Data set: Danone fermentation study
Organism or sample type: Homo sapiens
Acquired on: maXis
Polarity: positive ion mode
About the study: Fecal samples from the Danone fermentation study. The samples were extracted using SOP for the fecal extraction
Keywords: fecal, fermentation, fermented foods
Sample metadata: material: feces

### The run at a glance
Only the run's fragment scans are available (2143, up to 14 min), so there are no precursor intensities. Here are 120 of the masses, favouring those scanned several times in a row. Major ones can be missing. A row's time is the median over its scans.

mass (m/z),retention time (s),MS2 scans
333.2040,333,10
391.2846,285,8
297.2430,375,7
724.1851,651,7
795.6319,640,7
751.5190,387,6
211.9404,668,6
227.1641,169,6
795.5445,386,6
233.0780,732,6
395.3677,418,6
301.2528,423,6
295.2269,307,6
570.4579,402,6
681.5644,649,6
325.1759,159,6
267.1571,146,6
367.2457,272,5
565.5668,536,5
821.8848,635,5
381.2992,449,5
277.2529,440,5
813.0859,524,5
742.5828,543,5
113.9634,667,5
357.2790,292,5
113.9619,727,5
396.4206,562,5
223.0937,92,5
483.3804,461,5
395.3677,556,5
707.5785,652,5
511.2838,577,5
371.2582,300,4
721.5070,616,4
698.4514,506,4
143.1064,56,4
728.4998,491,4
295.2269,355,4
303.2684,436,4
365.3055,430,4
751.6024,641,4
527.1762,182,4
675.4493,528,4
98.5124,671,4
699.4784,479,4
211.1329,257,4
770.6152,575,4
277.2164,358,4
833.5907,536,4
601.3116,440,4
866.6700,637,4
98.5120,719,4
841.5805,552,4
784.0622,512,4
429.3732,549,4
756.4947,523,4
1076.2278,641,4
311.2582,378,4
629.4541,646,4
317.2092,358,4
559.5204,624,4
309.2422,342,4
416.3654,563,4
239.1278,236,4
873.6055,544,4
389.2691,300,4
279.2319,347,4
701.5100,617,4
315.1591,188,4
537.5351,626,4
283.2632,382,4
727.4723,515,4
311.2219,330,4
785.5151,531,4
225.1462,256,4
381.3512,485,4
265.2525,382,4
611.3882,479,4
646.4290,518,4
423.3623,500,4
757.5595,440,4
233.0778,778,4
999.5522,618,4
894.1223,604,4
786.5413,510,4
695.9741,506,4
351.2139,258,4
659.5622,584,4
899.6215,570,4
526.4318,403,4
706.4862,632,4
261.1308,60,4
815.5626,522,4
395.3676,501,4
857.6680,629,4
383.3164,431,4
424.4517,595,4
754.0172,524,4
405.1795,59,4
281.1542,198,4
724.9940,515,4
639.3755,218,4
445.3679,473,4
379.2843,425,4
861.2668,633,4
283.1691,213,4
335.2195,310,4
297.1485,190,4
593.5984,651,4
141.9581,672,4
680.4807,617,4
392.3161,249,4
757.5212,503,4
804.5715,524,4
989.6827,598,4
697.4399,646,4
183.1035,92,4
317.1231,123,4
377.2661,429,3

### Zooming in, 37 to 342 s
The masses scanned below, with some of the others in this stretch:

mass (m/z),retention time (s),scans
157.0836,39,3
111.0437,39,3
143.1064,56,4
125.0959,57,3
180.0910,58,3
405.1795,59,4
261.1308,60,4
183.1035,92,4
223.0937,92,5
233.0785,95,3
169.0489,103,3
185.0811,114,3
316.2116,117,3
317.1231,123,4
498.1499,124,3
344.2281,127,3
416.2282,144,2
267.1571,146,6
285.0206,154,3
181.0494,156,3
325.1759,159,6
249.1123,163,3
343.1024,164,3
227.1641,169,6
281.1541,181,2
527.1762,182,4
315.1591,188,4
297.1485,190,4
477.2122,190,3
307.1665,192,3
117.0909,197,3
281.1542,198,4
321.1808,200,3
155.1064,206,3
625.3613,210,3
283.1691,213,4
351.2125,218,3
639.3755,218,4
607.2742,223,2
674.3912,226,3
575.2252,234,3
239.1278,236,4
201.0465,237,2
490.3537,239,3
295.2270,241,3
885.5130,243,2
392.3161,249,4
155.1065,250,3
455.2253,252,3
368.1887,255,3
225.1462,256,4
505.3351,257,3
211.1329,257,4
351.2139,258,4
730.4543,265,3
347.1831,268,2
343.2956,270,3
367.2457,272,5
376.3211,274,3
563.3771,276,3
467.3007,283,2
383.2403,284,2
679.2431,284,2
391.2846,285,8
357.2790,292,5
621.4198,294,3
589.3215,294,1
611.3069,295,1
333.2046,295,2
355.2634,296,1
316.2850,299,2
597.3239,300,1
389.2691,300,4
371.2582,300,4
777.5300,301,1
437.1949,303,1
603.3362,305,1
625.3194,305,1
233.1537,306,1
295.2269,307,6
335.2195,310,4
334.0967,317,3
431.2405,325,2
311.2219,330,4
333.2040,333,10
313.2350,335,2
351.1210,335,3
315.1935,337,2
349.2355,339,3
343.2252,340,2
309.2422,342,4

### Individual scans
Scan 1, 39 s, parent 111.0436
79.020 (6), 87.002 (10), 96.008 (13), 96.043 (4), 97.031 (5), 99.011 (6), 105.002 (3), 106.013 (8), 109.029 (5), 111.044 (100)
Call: Ion formula probably C6H7O2+. A better scan would help confirm this.

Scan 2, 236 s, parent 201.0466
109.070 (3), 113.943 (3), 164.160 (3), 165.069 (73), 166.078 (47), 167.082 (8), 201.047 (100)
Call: Ion formula probably C13H10Cl+. This spectrum alone may not be enough to confirm it. (p = 0.84).
Ranked candidates for C13H11ClO [M+H-H2O]+: 4-Chlorobenzhydrol, OC(c1ccccc1)c1ccc(Cl)cc1: 0.29 | (2-chlorophenyl)(phenyl)methanol, OC(c1ccccc1)c1ccccc1Cl: 0.16 | something else: 0.55
Peak formulas, by exact mass: 165.069 C13H9+ loss of HCl | 166.078 C13H10+• | 201.047 precursor

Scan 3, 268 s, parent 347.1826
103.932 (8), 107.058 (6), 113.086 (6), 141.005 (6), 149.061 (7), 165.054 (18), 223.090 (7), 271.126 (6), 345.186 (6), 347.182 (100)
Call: Formula: undetermined. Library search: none.

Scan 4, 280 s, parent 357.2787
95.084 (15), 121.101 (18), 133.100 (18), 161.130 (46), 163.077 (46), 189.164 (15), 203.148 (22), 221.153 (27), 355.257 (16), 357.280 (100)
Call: Ion formula probably C24H37O2+. Much of the strong signal is not assigned to this ion.

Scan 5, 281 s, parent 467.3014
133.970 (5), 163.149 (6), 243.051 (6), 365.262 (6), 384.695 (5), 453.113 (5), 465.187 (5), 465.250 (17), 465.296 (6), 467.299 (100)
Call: Formula: undetermined. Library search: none.

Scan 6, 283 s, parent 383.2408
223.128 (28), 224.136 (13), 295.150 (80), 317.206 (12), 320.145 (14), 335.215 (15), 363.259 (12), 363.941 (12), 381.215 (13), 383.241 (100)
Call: Formula: undetermined. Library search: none.

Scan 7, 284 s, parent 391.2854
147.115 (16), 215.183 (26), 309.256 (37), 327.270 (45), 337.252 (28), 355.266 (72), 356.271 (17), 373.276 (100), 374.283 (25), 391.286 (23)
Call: [M+H]+ of C24H38O4; best candidate, uncertain: 12-Ketolithocholic acid, CC(CCC(=O)O)C1CCC2C3CCC4CC(O)CCC4(C)C3CC(=O)C12C.

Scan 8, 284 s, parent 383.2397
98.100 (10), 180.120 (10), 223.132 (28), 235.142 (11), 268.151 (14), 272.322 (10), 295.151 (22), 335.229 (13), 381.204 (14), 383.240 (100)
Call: Formula: undetermined. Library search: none.

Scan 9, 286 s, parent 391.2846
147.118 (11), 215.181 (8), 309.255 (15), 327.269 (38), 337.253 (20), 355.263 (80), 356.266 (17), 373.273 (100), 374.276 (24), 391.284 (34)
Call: Ion formula C24H39O4+; adduct and structure open. (p = 0.98). Class: Steroids and steroid derivatives. A better scan would help confirm this.
Peak formulas, by exact mass: 147.118 C11H15+ | 327.269 C23H35O+ loss of CH2O2 + H2O | 337.253 C24H33O+ loss of 3 H2O | 355.263 C24H35O2+ loss of 2 H2O | 373.273 C24H37O3+ loss of H2O | 391.284 precursor

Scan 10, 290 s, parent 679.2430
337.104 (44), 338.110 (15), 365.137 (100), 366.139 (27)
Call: Ion formula probably C35H35N8O5S+. A better scan would help confirm this. (p = 0.73).
Ranked candidates for C35H34N8O5S [M+H]+: [C-]#[N+]C(=Cc1cc2c(s1)-c1ccc(N(C)CCOC(=O)NCc3ccc(COc4nc(N)nc5nc[nH]c45)cc3)cc1C2(C)C)C(=O)OC: 0.16 | COC(=O)C(C#N)=Cc1cc2c(s1)-c1ccc(N(C)CCOC(=O)NCc3ccc(COc4nc(N)nc5nc[nH]c45)cc3)cc1C2(C)C: 0.08 | something else: 0.76

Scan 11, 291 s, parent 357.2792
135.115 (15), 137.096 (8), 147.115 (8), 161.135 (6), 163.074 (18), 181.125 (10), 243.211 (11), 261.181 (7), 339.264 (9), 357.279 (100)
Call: Ion formula C24H37O2+; adduct and structure open.

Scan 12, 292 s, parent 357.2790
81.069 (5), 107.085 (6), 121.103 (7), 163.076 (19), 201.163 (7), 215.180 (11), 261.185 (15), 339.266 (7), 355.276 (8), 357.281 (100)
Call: Ion formula C24H37O2+; adduct and structure open.

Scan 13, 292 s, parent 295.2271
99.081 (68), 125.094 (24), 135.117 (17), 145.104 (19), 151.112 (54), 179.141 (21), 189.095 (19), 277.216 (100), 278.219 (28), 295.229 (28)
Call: Ion formula C18H31O3+; adduct and structure open.

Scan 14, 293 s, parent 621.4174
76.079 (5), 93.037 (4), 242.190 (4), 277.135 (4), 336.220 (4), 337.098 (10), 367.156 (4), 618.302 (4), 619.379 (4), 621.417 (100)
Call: Ion formula probably C30H62NaO11+. This ion alone may not settle the call.

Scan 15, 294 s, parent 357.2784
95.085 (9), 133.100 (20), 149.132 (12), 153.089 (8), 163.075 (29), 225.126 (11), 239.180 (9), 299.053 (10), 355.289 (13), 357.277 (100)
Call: Ion formula probably C24H37O2+.

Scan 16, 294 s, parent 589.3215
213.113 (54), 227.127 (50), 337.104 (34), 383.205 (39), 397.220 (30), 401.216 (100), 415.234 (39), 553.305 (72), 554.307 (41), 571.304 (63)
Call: Ion formula C29H49O12+; adduct and structure open. A better scan would help confirm this.

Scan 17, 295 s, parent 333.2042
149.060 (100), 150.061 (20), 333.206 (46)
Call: Ion formula probably C20H29O4+. A better scan would help confirm this. (p = 0.89).
Peak formulas, by exact mass: 149.060 C9H9O2+ | 333.206 precursor

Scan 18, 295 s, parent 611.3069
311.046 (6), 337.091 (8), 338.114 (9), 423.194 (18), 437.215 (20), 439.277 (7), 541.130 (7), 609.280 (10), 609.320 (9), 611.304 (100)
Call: Ion formula probably C29H48NaO12+. A better scan would help confirm this.

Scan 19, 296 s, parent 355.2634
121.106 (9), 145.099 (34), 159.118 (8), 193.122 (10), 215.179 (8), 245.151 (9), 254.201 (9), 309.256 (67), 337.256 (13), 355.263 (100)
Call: Ion formula C24H35O2+; adduct and structure open. Possibly formed in the source.

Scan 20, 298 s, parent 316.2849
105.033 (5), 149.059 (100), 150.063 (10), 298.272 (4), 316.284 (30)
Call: Ion formula probably C18H38NO3+.

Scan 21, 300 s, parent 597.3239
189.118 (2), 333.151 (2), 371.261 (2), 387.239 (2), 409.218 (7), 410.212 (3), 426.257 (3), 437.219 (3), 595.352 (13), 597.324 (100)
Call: Ion formula C29H50NaO11+; adduct and structure open. A better scan would help confirm this.

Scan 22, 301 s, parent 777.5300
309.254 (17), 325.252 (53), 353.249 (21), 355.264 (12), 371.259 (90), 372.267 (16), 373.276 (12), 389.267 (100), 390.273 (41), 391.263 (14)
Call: Ion formula probably C48H73O8+. A better scan would help confirm this.

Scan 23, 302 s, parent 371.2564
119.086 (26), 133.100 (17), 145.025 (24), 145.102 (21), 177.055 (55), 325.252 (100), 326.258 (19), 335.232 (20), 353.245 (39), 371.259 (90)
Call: Ion formula C24H35O3+; adduct and structure open. A better scan would help confirm this.

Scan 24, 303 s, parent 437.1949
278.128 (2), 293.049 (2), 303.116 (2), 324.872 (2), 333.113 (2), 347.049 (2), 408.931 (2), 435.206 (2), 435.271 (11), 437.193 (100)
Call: Ion formula probably C24H30NaO6+. A better scan would help confirm this.

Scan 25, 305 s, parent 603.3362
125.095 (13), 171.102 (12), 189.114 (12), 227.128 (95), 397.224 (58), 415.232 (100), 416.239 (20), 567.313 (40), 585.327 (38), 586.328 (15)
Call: Ion formula probably C30H51O12+.
Peak formulas, by exact mass: 125.095 C8H13O+ | 171.102 C9H15O3+ | 227.128 C12H19O4+ | 415.232 C21H35O8+ | 416.239 C21H36O8+• | 585.327 C30H49O11+ loss of H2O

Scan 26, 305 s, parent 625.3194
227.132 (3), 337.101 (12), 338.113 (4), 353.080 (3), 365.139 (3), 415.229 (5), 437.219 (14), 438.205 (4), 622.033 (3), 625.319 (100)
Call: Ion formula probably C30H50NaO12+. A better scan would help confirm this.

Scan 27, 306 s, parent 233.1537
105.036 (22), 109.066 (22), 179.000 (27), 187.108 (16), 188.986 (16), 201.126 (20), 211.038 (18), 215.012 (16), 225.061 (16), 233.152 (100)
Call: Ion formula probably C15H21O2+. Possibly formed in the source.

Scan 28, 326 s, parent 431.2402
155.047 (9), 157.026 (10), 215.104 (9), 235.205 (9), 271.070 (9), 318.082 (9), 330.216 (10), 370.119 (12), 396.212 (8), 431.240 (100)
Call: Ion formula probably C23H36NaO6+.

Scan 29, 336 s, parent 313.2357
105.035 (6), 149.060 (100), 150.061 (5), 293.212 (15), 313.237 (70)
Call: Ion formula probably C18H33O4+. A better scan would help confirm this. (p = 0.73).
Peak formulas, by exact mass: 149.060 C9H9O2+ | 313.237 precursor

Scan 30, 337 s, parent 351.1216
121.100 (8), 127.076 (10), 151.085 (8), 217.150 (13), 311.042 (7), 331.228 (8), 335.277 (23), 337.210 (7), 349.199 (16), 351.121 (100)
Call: Ion formula probably C19H20NaO5+. This ion alone may not settle the call.

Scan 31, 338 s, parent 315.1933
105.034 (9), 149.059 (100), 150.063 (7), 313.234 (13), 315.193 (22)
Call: Ion formula probably C18H28NaO3+. This ion alone may not settle the call. (p = 0.88).
Peak formulas, by exact mass: 105.034 C7H5O+ | 149.059 C9H9O2+ | 315.193 precursor

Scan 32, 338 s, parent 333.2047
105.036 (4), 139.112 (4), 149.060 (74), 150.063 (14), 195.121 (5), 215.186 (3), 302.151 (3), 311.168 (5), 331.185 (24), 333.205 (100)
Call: Ion formula probably C20H29O4+. A better scan would help confirm this. (p = 0.85).
Peak formulas, by exact mass: 139.112 C9H15O+ | 149.060 C9H9O2+ | 333.205 precursor

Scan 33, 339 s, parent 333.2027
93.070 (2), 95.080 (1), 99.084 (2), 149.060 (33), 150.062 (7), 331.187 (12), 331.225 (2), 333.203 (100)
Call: Ion formula probably C18H30NaO4+. This spectrum alone may not be enough to confirm it. (p = 0.59).
Peak formulas, by exact mass: 93.070 C7H9+ | 149.060 C9H9O2+ | 333.203 precursor

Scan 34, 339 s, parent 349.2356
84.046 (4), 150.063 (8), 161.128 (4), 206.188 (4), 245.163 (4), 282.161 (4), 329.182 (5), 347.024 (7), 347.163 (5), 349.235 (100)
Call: Ion formula C19H34NaO4+; adduct and structure open. This ion alone may not settle the call.

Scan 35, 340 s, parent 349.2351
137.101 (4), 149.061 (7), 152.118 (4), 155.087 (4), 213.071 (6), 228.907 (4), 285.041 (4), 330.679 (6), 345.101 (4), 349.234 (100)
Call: Ion formula C19H34NaO4+; adduct and structure open. This ion alone may not settle the call.

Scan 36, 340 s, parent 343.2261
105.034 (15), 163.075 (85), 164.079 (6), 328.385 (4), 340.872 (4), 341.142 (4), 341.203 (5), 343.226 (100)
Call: Likely Grindelic acid, CC1=CCC2C(C)(C)CCCC2(C)C12CCC(C)(CC(=O)O)O2 (C20H32O3, [M+Na]+). A better scan would help confirm this. (p = 0.72).
Ranked candidates for C20H32O3 [M+Na]+: Grindelic acid, CC1=CCC2C(C)(C)CCCC2(C)C12CCC(C)(CC(=O)O)O2: 0.72 | something else: 0.28
Peak formulas, by exact mass: 105.034 C7H5O+ | 163.075 C10H11O2+ | 343.226 precursor

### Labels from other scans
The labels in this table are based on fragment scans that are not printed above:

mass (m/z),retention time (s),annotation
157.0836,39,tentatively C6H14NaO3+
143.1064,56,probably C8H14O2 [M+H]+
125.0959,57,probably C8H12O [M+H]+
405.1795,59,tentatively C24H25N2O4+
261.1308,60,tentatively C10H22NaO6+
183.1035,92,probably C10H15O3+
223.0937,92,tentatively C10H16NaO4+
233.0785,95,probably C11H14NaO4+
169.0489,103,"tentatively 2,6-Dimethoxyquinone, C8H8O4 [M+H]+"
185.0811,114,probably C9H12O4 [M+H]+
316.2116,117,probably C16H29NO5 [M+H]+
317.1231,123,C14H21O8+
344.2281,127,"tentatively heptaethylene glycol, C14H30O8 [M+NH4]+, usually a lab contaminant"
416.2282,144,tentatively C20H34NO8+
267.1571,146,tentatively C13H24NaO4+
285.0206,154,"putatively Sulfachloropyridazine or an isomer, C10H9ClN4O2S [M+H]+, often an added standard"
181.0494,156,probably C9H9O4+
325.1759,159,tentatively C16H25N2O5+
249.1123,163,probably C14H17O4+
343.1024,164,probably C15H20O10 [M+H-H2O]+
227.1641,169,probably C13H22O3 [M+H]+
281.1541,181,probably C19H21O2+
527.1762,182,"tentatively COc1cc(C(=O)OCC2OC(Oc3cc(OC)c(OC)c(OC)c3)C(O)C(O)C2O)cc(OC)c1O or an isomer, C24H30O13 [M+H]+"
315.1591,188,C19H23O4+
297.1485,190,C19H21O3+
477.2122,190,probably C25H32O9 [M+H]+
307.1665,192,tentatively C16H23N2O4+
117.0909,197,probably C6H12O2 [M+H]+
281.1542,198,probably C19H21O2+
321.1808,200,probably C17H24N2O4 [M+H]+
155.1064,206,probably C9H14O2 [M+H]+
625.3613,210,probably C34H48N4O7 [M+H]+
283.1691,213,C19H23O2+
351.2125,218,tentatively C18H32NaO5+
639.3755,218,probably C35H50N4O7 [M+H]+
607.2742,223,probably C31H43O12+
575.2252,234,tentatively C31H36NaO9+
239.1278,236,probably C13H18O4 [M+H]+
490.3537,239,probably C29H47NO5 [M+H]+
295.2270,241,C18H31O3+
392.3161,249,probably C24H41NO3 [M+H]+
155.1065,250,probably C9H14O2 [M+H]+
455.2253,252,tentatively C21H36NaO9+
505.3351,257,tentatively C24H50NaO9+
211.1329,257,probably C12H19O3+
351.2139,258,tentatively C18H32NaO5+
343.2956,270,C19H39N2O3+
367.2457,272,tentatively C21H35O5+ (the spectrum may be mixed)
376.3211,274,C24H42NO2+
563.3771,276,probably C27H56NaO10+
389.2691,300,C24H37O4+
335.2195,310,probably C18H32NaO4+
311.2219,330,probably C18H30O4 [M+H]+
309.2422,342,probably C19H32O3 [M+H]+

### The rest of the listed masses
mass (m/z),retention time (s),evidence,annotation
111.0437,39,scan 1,tentatively C6H7O2+
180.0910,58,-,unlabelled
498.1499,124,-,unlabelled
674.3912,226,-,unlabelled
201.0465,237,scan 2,tentatively C13H10Cl+
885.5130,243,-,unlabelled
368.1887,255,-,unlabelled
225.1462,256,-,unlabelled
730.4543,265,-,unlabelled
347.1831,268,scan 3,unlabelled
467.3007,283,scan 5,unlabelled
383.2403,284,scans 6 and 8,unlabelled
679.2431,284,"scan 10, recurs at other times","tentatively C35H35N8O5S+ (perhaps background, or a peak's tail)"
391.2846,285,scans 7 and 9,"tentatively 12-Ketolithocholic acid, C24H38O4 [M+H]+"
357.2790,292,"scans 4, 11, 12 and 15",tentatively C24H37O2+ (the spectrum may be mixed)
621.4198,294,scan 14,tentatively C30H62NaO11+
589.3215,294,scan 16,probably C29H49O12+
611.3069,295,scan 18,tentatively C29H48NaO12+
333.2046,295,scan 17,tentatively C20H29O4+
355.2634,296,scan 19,probably C24H35O2+
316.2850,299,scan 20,tentatively C18H38NO3+
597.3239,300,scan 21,probably C29H50NaO11+
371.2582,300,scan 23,probably C24H35O3+
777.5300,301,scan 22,tentatively C48H73O8+
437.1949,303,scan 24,tentatively C24H30NaO6+
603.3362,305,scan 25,tentatively C30H51O12+
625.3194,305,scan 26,tentatively C30H50NaO12+
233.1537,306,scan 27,tentatively C15H21O2+
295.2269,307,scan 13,probably C18H31O3+
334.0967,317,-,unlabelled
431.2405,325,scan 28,tentatively C23H36NaO6+
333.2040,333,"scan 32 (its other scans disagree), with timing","tentatively C20H29O4+, though it may just be [M+Na]+ of the molecule that gives 311.2219 (C18H30O4)"
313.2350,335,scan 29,tentatively C18H33O4+
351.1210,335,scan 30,tentatively C19H20NaO5+
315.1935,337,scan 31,tentatively C18H28NaO3+
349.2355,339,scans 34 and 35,probably C19H34NaO4+
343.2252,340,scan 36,"likely Grindelic acid, C20H32O3 [M+Na]+"